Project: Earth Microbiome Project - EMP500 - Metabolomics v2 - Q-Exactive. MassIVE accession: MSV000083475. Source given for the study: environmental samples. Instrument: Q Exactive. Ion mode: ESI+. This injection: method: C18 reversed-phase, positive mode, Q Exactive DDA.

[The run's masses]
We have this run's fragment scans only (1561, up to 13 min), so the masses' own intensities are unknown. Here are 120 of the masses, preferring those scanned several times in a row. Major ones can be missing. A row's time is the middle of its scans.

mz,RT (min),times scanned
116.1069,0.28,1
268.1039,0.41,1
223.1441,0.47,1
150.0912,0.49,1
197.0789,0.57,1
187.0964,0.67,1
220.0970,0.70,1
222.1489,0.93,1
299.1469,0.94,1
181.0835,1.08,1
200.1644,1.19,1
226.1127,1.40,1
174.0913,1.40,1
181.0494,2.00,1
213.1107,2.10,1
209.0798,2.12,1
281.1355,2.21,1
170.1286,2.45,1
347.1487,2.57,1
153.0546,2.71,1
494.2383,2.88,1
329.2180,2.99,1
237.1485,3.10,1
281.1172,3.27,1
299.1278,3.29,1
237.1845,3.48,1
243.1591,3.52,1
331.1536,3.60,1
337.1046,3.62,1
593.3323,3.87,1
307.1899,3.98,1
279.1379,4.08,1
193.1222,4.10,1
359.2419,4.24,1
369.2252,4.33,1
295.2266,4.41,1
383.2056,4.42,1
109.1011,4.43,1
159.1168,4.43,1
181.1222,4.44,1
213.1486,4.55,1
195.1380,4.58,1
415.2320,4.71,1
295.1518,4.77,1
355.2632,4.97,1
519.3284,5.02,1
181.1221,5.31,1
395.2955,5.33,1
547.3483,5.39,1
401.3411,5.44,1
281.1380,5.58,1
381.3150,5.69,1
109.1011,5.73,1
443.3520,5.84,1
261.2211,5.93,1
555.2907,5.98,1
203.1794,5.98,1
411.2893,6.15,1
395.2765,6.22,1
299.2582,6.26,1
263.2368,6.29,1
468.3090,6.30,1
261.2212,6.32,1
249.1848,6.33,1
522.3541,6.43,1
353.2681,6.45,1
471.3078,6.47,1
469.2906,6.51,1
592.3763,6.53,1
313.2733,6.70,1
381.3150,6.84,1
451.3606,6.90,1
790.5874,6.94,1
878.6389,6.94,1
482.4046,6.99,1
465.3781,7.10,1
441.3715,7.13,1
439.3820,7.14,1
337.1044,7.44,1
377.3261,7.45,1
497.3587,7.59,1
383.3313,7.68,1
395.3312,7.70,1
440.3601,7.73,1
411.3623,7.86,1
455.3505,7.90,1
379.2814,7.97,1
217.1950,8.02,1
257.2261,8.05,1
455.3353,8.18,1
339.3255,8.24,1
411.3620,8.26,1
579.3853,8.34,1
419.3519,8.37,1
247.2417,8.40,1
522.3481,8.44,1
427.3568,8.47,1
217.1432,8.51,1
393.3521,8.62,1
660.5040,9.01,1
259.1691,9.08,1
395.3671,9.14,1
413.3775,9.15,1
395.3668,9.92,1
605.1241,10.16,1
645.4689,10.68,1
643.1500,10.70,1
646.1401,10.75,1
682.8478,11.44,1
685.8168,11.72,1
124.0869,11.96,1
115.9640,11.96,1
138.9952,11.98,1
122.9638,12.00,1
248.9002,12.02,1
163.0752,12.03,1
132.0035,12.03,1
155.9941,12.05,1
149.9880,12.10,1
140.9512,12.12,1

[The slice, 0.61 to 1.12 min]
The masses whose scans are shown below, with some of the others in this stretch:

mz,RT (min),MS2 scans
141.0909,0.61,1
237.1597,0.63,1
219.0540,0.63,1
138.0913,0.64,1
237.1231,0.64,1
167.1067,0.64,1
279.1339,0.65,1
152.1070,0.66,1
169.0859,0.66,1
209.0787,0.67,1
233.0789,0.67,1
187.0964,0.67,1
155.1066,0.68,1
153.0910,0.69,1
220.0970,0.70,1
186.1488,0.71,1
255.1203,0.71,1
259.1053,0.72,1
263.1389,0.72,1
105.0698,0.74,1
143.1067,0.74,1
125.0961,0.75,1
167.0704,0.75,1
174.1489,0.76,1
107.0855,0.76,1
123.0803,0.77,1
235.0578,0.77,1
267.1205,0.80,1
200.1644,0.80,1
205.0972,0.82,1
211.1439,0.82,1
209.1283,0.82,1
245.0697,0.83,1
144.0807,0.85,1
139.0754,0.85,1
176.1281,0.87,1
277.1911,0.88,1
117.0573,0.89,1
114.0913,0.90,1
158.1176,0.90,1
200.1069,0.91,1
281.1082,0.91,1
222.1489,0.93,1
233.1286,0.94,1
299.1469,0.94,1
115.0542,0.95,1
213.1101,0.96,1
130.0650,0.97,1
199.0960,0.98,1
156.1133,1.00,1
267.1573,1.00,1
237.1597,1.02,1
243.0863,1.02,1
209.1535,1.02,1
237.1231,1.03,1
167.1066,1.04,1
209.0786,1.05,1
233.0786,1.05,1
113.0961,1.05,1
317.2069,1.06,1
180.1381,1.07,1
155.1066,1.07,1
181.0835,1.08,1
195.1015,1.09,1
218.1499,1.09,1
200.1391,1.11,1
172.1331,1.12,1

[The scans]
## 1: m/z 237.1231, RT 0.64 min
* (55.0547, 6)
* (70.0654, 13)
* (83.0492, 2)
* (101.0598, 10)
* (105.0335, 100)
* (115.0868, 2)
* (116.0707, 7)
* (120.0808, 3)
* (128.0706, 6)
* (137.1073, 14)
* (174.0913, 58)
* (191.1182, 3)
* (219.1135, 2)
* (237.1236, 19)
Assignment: Tentatively n5-benzoylornithine, NC(CCCNC(=O)c1ccccc1)C(=O)O (C12H16N2O3, [M+H]+). (p = 0.65). Likely class: Carboxylic acids and derivatives.
Peaks: 237.1236 C12H17N2O3+ precursor; 174.0913 C11H12NO+ (CH5NO2 lost); 137.1073 C8H13N2+; 128.0706 C6H10NO2+; 116.0707 C5H10NO2+; 105.0335 C7H5O+; 101.0598 C5H9O2+; 70.0654 C4H8N+; 55.0547 C4H7+
Structure candidates for C12H16N2O3 [M+H]+, most likely first: 0.65 n5-benzoylornithine, NC(CCCNC(=O)c1ccccc1)C(=O)O; 0.07 5-amino-2-benzamidopentanoic acid, NCCCC(NC(=O)c1ccccc1)C(=O)O; 0.28 other

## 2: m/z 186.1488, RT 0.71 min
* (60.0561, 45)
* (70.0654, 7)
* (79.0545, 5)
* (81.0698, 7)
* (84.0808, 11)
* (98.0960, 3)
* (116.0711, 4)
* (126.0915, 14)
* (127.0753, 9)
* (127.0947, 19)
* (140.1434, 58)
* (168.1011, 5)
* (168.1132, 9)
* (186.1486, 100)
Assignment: Ion C10H20NO2+, likely [M+H]+ of C10H19NO2; structure open. (p = 0.98).
Peaks: 186.1486 C10H20NO2+ precursor; 140.1434 C9H18N+ (CH2O2 lost); 127.0753 C7H11O2+ (C3H9N lost); 126.0915 C7H12NO+ (C3H8O lost); 116.0711 C5H10NO2+ (C5H10 lost); 98.0960 C6H12N+ (C4H8O2 lost); 84.0808 C5H10N+; 81.0698 C6H9+; 79.0545 C6H7+; 70.0654 C4H8N+
Structure candidates for C10H19NO2 [M+H]+, most likely first: 0.22 1-pentylpyrrolidine-2-carboxylic acid, CCCCCN1CCCC1C(=O)O; 0.10 CCC=CCCCNC(C)C(=O)O; 0.04 1-(3-methylbutyl)pyrrolidine-2-carboxylic acid, CC(C)CCN1CCCC1C(=O)O; 0.64 other

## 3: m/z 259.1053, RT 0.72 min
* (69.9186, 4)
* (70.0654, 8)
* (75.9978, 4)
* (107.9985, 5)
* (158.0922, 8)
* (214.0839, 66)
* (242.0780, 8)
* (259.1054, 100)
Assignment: Comes out with scan 1, and together they fit one molecule, C12H16N2O3, as [M+H]+ there and [M+Na]+ here. The ion is then C12H16N2NaO3+.
Peaks: 259.1054 C12H16N2NaO3+ precursor; 242.0780 C12H13NNaO3+ (NH3 lost); 214.0839 C11H13NNaO2+ (CH3NO lost); 70.0654 C4H8N+

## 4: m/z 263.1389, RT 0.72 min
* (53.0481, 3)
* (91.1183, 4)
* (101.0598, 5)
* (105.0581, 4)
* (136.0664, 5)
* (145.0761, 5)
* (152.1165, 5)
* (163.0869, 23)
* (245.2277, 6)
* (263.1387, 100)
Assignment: Ion C14H19N2O3+, likely [M+H]+ of C14H18N2O3; structure open. (p = 0.76).
Peaks: 263.1387 C14H19N2O3+ precursor; 163.0869 C9H11N2O+; 145.0761 C9H9N2+; 105.0581 C7H7N+•; 101.0598 C5H9O2+
Structure candidates for C14H18N2O3 [M+H]+, most likely first: 0.11 Cc1cnc2c(c1)c(CO)cn2C(=O)OC(C)(C)C; 0.89 other

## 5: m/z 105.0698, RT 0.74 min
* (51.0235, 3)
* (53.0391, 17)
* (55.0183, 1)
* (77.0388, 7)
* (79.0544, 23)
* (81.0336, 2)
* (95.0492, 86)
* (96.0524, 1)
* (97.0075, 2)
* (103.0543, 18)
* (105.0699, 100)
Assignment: Ion formula C8H9+; adduct and structure open.

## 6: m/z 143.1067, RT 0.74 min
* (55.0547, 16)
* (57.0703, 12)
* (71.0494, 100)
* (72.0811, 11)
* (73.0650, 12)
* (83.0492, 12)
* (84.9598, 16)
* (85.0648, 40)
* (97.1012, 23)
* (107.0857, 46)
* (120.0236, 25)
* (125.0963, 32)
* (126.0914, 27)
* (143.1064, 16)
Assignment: Ion C8H15O2+, likely [M+H]+ of C8H14O2; structure open. (p = 0.86).
Peaks: 143.1064 C8H15O2+ precursor; 125.0963 C8H13O+ (H2O lost); 107.0857 C8H11+ (2 H2O lost); 97.1012 C7H13+ (CH2O2 lost); 85.0648 C5H9O+ (C3H6O lost); 83.0492 C5H7O+ (C3H8O lost); 73.0650 C4H9O+ (C4H6O lost); 71.0494 C4H7O+ (C4H8O lost); 57.0703 C4H9+ (C4H6O2 lost); 55.0547 C4H7+ (C4H8O2 lost)

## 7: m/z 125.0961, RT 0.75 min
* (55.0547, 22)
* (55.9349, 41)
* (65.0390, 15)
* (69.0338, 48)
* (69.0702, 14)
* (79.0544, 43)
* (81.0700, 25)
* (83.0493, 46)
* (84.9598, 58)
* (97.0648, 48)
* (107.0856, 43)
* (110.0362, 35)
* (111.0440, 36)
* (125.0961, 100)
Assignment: Elutes with scan 6, and together they fit one molecule, C8H14O2, as [M+H]+ there and [M+H-H2O]+ here. The ion is then C8H13O+.
Peaks: 125.0961 C8H13O+ precursor; 107.0856 C8H11+ (H2O lost); 97.0648 C6H9O+ (C2H4 lost); 83.0493 C5H7O+ (C3H6 lost); 81.0700 C6H9+ (C2H4O lost); 79.0544 C6H7+ (C2H6O lost); 69.0702 C5H9+ (C3H4O lost); 69.0338 C4H5O+ (C4H8 lost); 65.0390 C5H5+ (C3H8O lost); 55.0547 C4H7+ (C4H6O lost)

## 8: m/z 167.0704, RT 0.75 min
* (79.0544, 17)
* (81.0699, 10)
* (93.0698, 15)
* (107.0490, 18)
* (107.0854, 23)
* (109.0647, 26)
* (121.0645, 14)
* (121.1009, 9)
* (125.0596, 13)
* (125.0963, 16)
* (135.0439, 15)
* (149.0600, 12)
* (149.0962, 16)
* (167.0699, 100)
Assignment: Ion formula C9H11O3+; adduct and structure open. (p = 1.00).
Peaks: 167.0699 C9H11O3+ precursor; 149.0600 C9H9O2+ (H2O lost); 135.0439 C8H7O2+ (CH4O lost); 125.0596 C7H9O2+ (C2H2O lost); 121.0645 C8H9O+ (CH2O2 lost); 109.0647 C7H9O+ (C2H2O2 lost); 107.0490 C7H7O+ (C2H4O2 lost); 93.0698 C7H9+ (C2H2O3 lost); 81.0699 C6H9+ (C3H2O3 lost); 79.0544 C6H7+ (C3H4O3 lost)

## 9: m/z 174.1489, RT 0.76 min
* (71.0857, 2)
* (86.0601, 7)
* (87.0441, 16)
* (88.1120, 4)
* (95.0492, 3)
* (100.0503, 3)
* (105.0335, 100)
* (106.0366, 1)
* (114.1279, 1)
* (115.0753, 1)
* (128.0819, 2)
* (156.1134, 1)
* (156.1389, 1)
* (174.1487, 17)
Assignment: Tentative composition C9H20NO2+. Much of the strong signal is not assigned to this ion.

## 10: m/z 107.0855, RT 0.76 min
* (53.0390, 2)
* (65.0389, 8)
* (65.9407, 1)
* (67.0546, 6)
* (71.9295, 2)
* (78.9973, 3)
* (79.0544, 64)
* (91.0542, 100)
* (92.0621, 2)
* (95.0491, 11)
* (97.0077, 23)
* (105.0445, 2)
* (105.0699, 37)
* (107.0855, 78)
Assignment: Elutes with scan 6, and together they fit one molecule, C8H14O2, as [M+H]+ there and [M+H-2H2O]+ here. That would make the ion C8H11+.
Peaks: 107.0855 C8H11+ precursor; 91.0542 C7H7+ (CH4 lost); 79.0544 C6H7+ (C2H4 lost); 67.0546 C5H7+ (C3H4 lost); 65.0389 C5H5+ (C3H6 lost)

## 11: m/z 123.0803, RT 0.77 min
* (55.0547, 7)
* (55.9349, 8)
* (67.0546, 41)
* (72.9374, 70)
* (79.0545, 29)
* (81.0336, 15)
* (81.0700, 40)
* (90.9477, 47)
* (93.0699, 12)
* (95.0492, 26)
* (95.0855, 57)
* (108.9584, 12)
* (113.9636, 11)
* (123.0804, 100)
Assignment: Ion formula C8H11O+; adduct and structure open. (p = 1.00).
Peaks: 123.0804 C8H11O+ precursor; 95.0855 C7H11+ (CO lost); 95.0492 C6H7O+ (C2H4 lost); 93.0699 C7H9+ (CH2O lost); 81.0700 C6H9+ (C2H2O lost); 81.0336 C5H5O+ (C3H6 lost); 79.0545 C6H7+ (C2H4O lost); 67.0546 C5H7+ (C3H4O lost); 55.0547 C4H7+ (C4H4O lost)

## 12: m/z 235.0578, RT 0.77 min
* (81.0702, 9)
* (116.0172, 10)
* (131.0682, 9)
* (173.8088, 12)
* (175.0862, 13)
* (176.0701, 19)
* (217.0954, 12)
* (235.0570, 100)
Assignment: Ion formula C10H12NaO5+; adduct and structure open. This ion alone may not settle the call.

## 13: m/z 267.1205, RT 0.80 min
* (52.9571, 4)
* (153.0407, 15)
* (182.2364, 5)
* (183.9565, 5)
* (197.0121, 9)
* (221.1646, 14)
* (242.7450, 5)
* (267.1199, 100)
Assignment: Tentative composition C12H20NaO5+. A better scan would help confirm this.

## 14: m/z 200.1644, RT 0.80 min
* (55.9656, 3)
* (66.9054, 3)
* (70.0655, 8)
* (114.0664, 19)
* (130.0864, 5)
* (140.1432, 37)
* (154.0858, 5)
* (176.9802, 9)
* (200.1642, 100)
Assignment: Ion C11H22NO2+, likely [M+H]+ of C11H21NO2; structure open. (p = 0.93).
Peaks: 200.1642 C11H22NO2+ precursor; 140.1432 C9H18N+ (C2H4O2 lost); 130.0864 C6H12NO2+ (C5H10 lost); 70.0655 C4H8N+
Structure candidates for C11H21NO2 [M+H]+, most likely first: 0.09 2-[1-(2,2-dimethylpropyl)pyrrolidin-2-yl]acetic acid, CC(C)(C)CN1CCCC1CC(=O)O; 0.04 2-(1-pentylpyrrolidin-2-yl)acetic acid, CCCCCN1CCCC1CC(=O)O; 0.87 other

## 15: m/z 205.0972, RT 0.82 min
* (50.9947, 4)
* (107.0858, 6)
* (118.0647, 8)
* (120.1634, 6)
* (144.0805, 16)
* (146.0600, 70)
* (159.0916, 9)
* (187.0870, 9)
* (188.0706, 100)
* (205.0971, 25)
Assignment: Neutral formula C11H12N2O2 ([M+H]+); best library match Tryptophan, SMILES NC(Cc1c[nH]c2ccccc12)C(=O)O. Alternative with the same formula: O=C(O)CNCc1c[nH]c2ccccc12.
Peaks: 205.0971 C11H13N2O2+ precursor; 188.0706 C11H10NO2+ (NH3 lost); 159.0916 C10H11N2+ (CH2O2 lost); 146.0600 C9H8NO+ (C2H5NO lost); 144.0805 C10H10N+ (CH3NO2 lost); 118.0647 C8H8N+ (C3H5NO2 lost)

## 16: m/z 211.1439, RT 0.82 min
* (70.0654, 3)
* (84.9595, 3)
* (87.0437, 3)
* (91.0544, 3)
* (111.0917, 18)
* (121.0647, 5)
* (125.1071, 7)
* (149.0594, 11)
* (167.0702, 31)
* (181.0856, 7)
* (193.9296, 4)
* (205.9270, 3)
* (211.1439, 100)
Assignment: Ion formula C11H19N2O2+; adduct and structure open. A better scan would help confirm this.

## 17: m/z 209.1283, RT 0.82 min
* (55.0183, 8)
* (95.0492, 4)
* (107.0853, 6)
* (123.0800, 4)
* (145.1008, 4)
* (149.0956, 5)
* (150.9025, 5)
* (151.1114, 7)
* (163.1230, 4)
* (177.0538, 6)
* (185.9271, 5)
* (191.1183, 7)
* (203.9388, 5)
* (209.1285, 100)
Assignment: Ion formula C11H17N2O2+; adduct and structure open. (p = 0.92).
Peaks: 209.1285 C11H17N2O2+ precursor; 191.1183 C11H15N2O+ (H2O lost); 163.1230 C10H15N2+ (CH2O2 lost); 151.1114 C10H15O+ (CH2N2O lost); 149.0956 C10H13O+ (CH4N2O lost); 123.0800 C8H11O+ (C3H6N2O lost); 107.0853 C8H11+; 95.0492 C6H7O+; 55.0183 C3H3O+

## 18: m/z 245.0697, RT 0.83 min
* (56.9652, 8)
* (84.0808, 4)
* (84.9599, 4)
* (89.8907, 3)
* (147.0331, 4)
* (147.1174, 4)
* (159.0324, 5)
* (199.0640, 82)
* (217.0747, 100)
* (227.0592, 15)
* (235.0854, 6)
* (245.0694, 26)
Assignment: Likely metal adduct ion. (p = 0.85)

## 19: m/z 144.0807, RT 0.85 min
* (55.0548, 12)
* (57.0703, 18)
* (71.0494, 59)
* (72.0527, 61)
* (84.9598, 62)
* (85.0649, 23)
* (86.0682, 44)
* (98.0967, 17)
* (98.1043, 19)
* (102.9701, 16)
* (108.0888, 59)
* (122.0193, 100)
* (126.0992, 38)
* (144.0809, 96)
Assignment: Tentative composition C10H10N+. A better scan would help confirm this. Much of the strong signal is not assigned to this ion.

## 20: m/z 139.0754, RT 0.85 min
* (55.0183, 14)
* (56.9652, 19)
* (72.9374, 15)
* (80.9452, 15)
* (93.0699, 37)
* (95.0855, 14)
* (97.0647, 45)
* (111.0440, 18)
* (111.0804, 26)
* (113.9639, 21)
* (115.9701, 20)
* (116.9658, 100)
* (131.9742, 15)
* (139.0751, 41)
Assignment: Ion formula C8H11O2+; adduct and structure open. (p = 0.96).
Peaks: 139.0751 C8H11O2+ precursor; 111.0804 C7H11O+ (CO lost); 111.0440 C6H7O2+ (C2H4 lost); 97.0647 C6H9O+ (C2H2O lost); 95.0855 C7H11+ (CO2 lost); 93.0699 C7H9+ (CH2O2 lost); 55.0183 C3H3O+ (C5H8O lost)

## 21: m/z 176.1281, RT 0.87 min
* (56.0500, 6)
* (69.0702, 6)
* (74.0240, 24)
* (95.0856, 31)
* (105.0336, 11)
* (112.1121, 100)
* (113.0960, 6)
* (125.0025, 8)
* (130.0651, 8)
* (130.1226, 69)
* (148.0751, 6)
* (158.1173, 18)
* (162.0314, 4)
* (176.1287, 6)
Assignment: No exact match. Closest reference: 2-amino-3-hydroxynonanoic acid, CCCCCCC(O)C(N)C(=O)O ([M+H]+ 190.1438), shifted by -14.0157 (-CH2). Likely C8H17NO3, observed as [M+H]+. Reads as one CH2 fewer (demethylated form or lower homolog). The scaffold is a hypothesis.
Peaks: 176.1287 C8H18NO3+ precursor; 158.1173 C8H16NO2+ (H2O lost); 130.1226 C7H16NO+ (CH2O2 lost); 113.0960 C7H13O+ (CH5NO2 lost); 112.1121 C7H14N+ (CH2O2 + H2O lost); 95.0856 C7H11+; 74.0240 C2H4NO2+; 69.0702 C5H9+; 56.0500 C3H6N+

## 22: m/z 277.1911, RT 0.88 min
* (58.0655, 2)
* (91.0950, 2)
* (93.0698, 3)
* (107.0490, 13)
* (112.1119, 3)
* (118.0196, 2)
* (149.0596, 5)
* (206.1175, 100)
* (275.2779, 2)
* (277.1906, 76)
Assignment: Ion C16H25N2O2+, likely [M+H]+ of C16H24N2O2; structure open. (p = 0.90).
Peaks: 277.1906 C16H25N2O2+ precursor; 206.1175 C12H16NO2+ (C4H9N lost); 149.0596 C9H9O2+; 107.0490 C7H7O+
Structure candidates for C16H24N2O2 [M+H]+, most likely first: 0.21 O=C(CCc1ccc(O)cc1)NCCCN1CCCC1 (in silico); 0.79 other

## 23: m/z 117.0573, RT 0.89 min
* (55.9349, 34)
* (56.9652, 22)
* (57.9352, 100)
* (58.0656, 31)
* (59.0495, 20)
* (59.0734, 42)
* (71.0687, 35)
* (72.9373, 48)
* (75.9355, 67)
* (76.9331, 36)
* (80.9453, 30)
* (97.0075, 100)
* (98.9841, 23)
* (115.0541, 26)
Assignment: No confident formula. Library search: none.

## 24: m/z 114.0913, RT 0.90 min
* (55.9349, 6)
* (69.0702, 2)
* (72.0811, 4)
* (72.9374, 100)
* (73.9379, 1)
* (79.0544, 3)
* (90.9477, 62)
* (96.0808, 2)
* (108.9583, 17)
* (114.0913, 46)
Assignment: Tentative composition C6H12NO+. Much of the strong signal is not assigned to this ion.

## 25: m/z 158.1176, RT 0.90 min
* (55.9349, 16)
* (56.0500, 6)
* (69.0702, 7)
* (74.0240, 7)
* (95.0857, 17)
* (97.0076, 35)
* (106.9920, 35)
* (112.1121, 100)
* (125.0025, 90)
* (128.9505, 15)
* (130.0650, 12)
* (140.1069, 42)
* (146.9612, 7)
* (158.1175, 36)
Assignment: Ion formula C8H16NO2+; adduct and structure open.

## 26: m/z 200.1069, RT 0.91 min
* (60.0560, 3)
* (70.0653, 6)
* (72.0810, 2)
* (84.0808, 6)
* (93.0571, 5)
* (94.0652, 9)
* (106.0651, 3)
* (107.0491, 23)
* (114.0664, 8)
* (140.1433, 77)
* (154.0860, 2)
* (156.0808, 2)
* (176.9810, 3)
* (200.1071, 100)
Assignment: Ion C13H14NO+, likely [M+H]+ of C13H13NO; structure open.

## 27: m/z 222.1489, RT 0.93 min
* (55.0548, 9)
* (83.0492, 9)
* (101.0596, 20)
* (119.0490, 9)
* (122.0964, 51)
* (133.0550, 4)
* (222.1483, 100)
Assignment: Ion formula C13H20NO2+; adduct and structure open. (p = 1.00).
Peaks: 222.1483 C13H20NO2+ precursor; 122.0964 C8H12N+; 119.0490 C8H7O+; 101.0596 C5H9O2+; 83.0492 C5H7O+; 55.0548 C4H7+
Structure candidates for C13H20NO2 [M]+, most likely first: 0.14 Cc1cc(C)[n+](CCCCC(=O)O)c(C)c1 (in silico); 0.86 other

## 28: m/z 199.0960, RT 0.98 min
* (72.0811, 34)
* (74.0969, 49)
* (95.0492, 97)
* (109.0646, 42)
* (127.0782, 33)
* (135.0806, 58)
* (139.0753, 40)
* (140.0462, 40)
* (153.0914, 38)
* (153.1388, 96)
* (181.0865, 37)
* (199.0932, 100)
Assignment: Ion formula C10H15O4+; adduct and structure open. (p = 0.91).
Peaks: 181.0865 C10H13O3+ (H2O lost); 153.0914 C9H13O2+ (CH2O2 lost); 140.0462 C7H8O3+•; 139.0753 C8H11O2+ (C2H4O2 lost); 135.0806 C9H11O+ (CH2O2 + H2O lost); 109.0646 C7H9O+ (C3H6O3 lost); 95.0492 C6H7O+
Structure candidates for C10H14O4 [M+H]+, most likely first: 0.17 CC1OC(=O)C2=C(O)CCCC2C1O; 0.07 2-(3-carboxy-2-hydroxypropyl)-3-methyl-2-cyclopentenone, CC1=C(CC(O)CC(=O)O)C(=O)CC1; 0.06 Jatamanin d, C=C1C2OC(O)C3C1CC(O)C3(C)O2; 0.70 other

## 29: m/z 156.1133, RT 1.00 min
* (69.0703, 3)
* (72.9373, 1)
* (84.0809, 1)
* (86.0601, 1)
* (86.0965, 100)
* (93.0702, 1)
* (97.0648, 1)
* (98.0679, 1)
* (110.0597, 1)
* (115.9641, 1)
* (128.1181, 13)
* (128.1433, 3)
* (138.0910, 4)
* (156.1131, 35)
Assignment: Ion C7H14N3O+, likely [M+H]+ of C7H13N3O; structure open. (p = 0.97).
Peaks: 156.1131 C7H14N3O+ precursor; 128.1181 C6H14N3+ (CO lost); 86.0965 C5H12N+ (C2H2N2O lost)
Structure candidates for C7H13N3O [M+H]+, most likely first: 0.15 2-amino-4-butyl-1,4-dihydroimidazol-5-one, CCCCC1N=C(N)NC1=O; 0.10 2-amino-4,4-diethyl-1H-imidazol-5-one, CCC1(CC)N=C(N)NC1=O; 0.05 2-amino-4-(2-methylpropyl)-1,4-dihydroimidazol-5-one, CC(C)CC1N=C(N)NC1=O; 0.70 other

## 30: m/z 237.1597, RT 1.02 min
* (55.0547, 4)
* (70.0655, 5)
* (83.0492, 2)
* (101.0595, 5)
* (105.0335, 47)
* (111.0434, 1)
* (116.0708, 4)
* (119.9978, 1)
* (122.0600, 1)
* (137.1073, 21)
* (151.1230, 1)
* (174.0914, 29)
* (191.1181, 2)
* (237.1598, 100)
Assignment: Ion formula C13H21N2O2+; adduct and structure open. (p = 0.98).
Peaks: 237.1598 C13H21N2O2+ precursor; 174.0914 C11H12NO+; 137.1073 C8H13N2+; 116.0708 C5H10NO2+; 105.0335 C7H5O+; 101.0595 C5H9O2+; 70.0655 C4H8N+; 55.0547 C4H7+

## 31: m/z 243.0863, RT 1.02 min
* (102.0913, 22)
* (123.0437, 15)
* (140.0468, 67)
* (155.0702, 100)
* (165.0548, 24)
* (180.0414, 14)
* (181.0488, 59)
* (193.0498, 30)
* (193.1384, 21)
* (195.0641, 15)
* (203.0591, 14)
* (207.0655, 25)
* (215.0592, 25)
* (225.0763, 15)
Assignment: Ion C11H15O6+, likely [M+H]+ of C11H14O6; structure open. (p = 0.96).
Peaks: 225.0763 C11H13O5+ (H2O lost); 207.0655 C11H11O4+ (2 H2O lost); 193.0498 C10H9O4+; 181.0488 C9H9O4+ (C2H6O2 lost); 180.0414 C9H8O4+•; 165.0548 C9H9O3+ (C2H6O3 lost); 155.0702 C8H11O3+ (C3H4O3 lost); 140.0468 C7H8O3+•; 123.0437 C7H7O2+
Structure candidates for C11H14O6 [M+H]+, most likely first: 0.48 2,3-dihydroxy-1-(4-hydroxy-3,5-dimethoxyphenyl)propan-1-one, COc1cc(C(=O)C(O)CO)cc(OC)c1O; 0.04 methyl 2-hydroxy-2-(4-hydroxy-3,5-dimethoxyphenyl)acetate, COC(=O)C(O)c1cc(OC)c(O)c(OC)c1; 0.48 other

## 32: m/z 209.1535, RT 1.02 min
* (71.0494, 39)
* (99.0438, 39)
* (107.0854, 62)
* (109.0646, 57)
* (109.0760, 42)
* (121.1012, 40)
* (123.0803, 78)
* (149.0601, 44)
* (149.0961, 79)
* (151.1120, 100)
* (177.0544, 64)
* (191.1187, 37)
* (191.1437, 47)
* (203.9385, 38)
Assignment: Ion formula C13H21O2+; adduct and structure open. (p = 0.99).
Peaks: 191.1437 C13H19O+ (H2O lost); 151.1120 C10H15O+ (C3H6O lost); 149.0961 C10H13O+ (C3H8O lost); 123.0803 C8H11O+ (C5H10O lost); 109.0646 C7H9O+; 107.0854 C8H11+; 99.0438 C5H7O2+; 71.0494 C4H7O+
Structure candidates for C13H20O2 [M+H]+, most likely first: 0.46 CC(=O)C=CC12OC1(C)CCCC2(C)C; 0.08 hydroxy-beta-ionone, CC(=O)C=CC1=C(C)CC(O)CC1(C)C; 0.04 3,3,5-trimethyl-4-[(E)-3-oxobut-1-enyl]cyclohexan-1-one, CC(=O)C=CC1C(C)CC(=O)CC1(C)C; 0.42 other

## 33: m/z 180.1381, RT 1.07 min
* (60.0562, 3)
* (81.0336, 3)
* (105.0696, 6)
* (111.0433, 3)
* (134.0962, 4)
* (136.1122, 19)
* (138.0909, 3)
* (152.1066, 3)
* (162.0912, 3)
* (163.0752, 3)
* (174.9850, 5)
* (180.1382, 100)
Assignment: Ion formula C11H18NO+; adduct and structure open. (p = 0.92).
Peaks: 180.1382 C11H18NO+ precursor; 152.1066 C9H14NO+ (C2H4 lost); 138.0909 C8H12NO+ (C3H6 lost); 136.1122 C9H14N+ (C2H4O lost); 134.0962 C9H12N+ (C2H6O lost); 105.0696 C8H9+ (C3H9NO lost); 81.0336 C5H5O+ (C6H13N lost)

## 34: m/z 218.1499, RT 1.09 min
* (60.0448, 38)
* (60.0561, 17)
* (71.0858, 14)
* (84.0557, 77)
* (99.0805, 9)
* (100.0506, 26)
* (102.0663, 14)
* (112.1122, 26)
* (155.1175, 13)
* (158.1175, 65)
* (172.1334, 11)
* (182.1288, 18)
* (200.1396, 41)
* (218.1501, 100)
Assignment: Ion formula C9H20N3O3+; adduct and structure open. (p = 1.00).
Peaks: 218.1501 C9H20N3O3+ precursor; 200.1396 C9H18N3O2+ (H2O lost); 182.1288 C9H16N3O+ (2 H2O lost); 158.1175 C8H16NO2+ (CH4N2O lost); 155.1175 C8H15N2O+ (CH5NO2 lost); 112.1122 C7H14N+; 102.0663 C3H8N3O+; 100.0506 C3H6N3O+; 99.0805 C6H11O+; 84.0557 C3H6N3+; 71.0858 C5H11+; 60.0448 C2H6NO+

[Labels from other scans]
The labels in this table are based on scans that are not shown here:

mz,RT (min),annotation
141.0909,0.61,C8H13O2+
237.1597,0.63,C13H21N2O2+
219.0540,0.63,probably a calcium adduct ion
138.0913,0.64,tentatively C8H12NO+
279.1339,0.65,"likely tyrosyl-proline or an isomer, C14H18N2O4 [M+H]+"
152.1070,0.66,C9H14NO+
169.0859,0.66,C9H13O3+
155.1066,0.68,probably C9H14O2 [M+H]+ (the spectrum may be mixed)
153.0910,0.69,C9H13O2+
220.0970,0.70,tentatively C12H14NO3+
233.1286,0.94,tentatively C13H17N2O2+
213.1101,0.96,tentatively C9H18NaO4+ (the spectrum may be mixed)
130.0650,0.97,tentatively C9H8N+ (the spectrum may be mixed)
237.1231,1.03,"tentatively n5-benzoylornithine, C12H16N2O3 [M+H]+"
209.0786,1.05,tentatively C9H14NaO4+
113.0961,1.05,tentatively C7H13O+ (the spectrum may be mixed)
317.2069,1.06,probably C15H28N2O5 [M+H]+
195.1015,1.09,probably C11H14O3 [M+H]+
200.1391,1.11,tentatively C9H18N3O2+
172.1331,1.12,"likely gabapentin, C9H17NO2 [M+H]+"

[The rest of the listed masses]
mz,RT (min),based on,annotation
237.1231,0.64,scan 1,"tentatively n5-benzoylornithine, C12H16N2O3 [M+H]+"
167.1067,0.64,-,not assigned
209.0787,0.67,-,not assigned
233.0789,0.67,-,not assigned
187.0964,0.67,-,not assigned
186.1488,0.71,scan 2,probably C10H19NO2 [M+H]+
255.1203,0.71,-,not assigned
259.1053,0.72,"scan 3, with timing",probably [M+Na]+ of the molecule that gives 237.1231 (tentatively n5-benzoylornithine)
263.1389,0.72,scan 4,probably C14H18N2O3 [M+H]+
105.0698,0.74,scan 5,probably C8H9+
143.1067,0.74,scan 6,probably C8H14O2 [M+H]+
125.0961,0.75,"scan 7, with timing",probably [M+H-H2O]+ of the molecule that gives 143.1067 (C8H14O2)
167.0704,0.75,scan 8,C9H11O3+
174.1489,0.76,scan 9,tentatively C9H20NO2+ (the spectrum may be mixed)
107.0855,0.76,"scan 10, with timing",probably [M+H-2H2O]+ of the molecule that gives 143.1067 (C8H14O2)
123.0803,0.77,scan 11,C8H11O+
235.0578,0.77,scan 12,probably C10H12NaO5+
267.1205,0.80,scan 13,tentatively C12H20NaO5+
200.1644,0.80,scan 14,probably C11H21NO2 [M+H]+
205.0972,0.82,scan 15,"putatively Tryptophan or an isomer, C11H12N2O2 [M+H]+"
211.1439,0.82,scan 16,probably C11H19N2O2+
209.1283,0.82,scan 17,C11H17N2O2+
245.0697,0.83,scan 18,probably a metal adduct ion
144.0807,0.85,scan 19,tentatively C10H10N+ (the spectrum may be mixed)
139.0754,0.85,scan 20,C8H11O2+
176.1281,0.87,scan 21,probably C8H17NO3 [M+H]+
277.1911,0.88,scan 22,probably C16H24N2O2 [M+H]+
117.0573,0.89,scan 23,not assigned
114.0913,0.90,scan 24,tentatively C6H12NO+ (the spectrum may be mixed)
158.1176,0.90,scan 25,probably C8H16NO2+
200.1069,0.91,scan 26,probably C13H13NO [M+H]+
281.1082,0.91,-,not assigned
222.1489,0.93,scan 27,C13H20NO2+
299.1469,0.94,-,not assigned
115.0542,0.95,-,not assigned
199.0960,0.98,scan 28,C10H15O4+
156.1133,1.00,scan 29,probably C7H13N3O [M+H]+
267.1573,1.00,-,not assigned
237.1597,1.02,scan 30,C13H21N2O2+
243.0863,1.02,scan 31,probably C11H14O6 [M+H]+
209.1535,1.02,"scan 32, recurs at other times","C13H21O2+ (perhaps background, or a peak's tail)"
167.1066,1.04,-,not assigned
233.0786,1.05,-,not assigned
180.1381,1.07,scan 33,C11H18NO+
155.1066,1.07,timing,probably [M+H-NH3]+ of the molecule that gives 172.1331 (likely gabapentin)
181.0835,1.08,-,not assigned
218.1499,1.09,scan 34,C9H20N3O3+

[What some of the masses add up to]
- At 0.64 min, 2 masses probably come from one molecule, tentatively n5-benzoylornithine (C12H16N2O3): 237.1231 [M+H]+ and 259.1053 [M+Na]+.
- At 0.74 min, 3 masses probably come from one molecule, C8H14O2: 143.1067 [M+H]+, 125.0961 [M+H-H2O]+ and 107.0855 [M+H-2H2O]+.
- At 1.12 min, 2 masses probably come from one molecule, likely gabapentin (C9H17NO2): 172.1331 [M+H]+ and 155.1066 [M+H-NH3]+.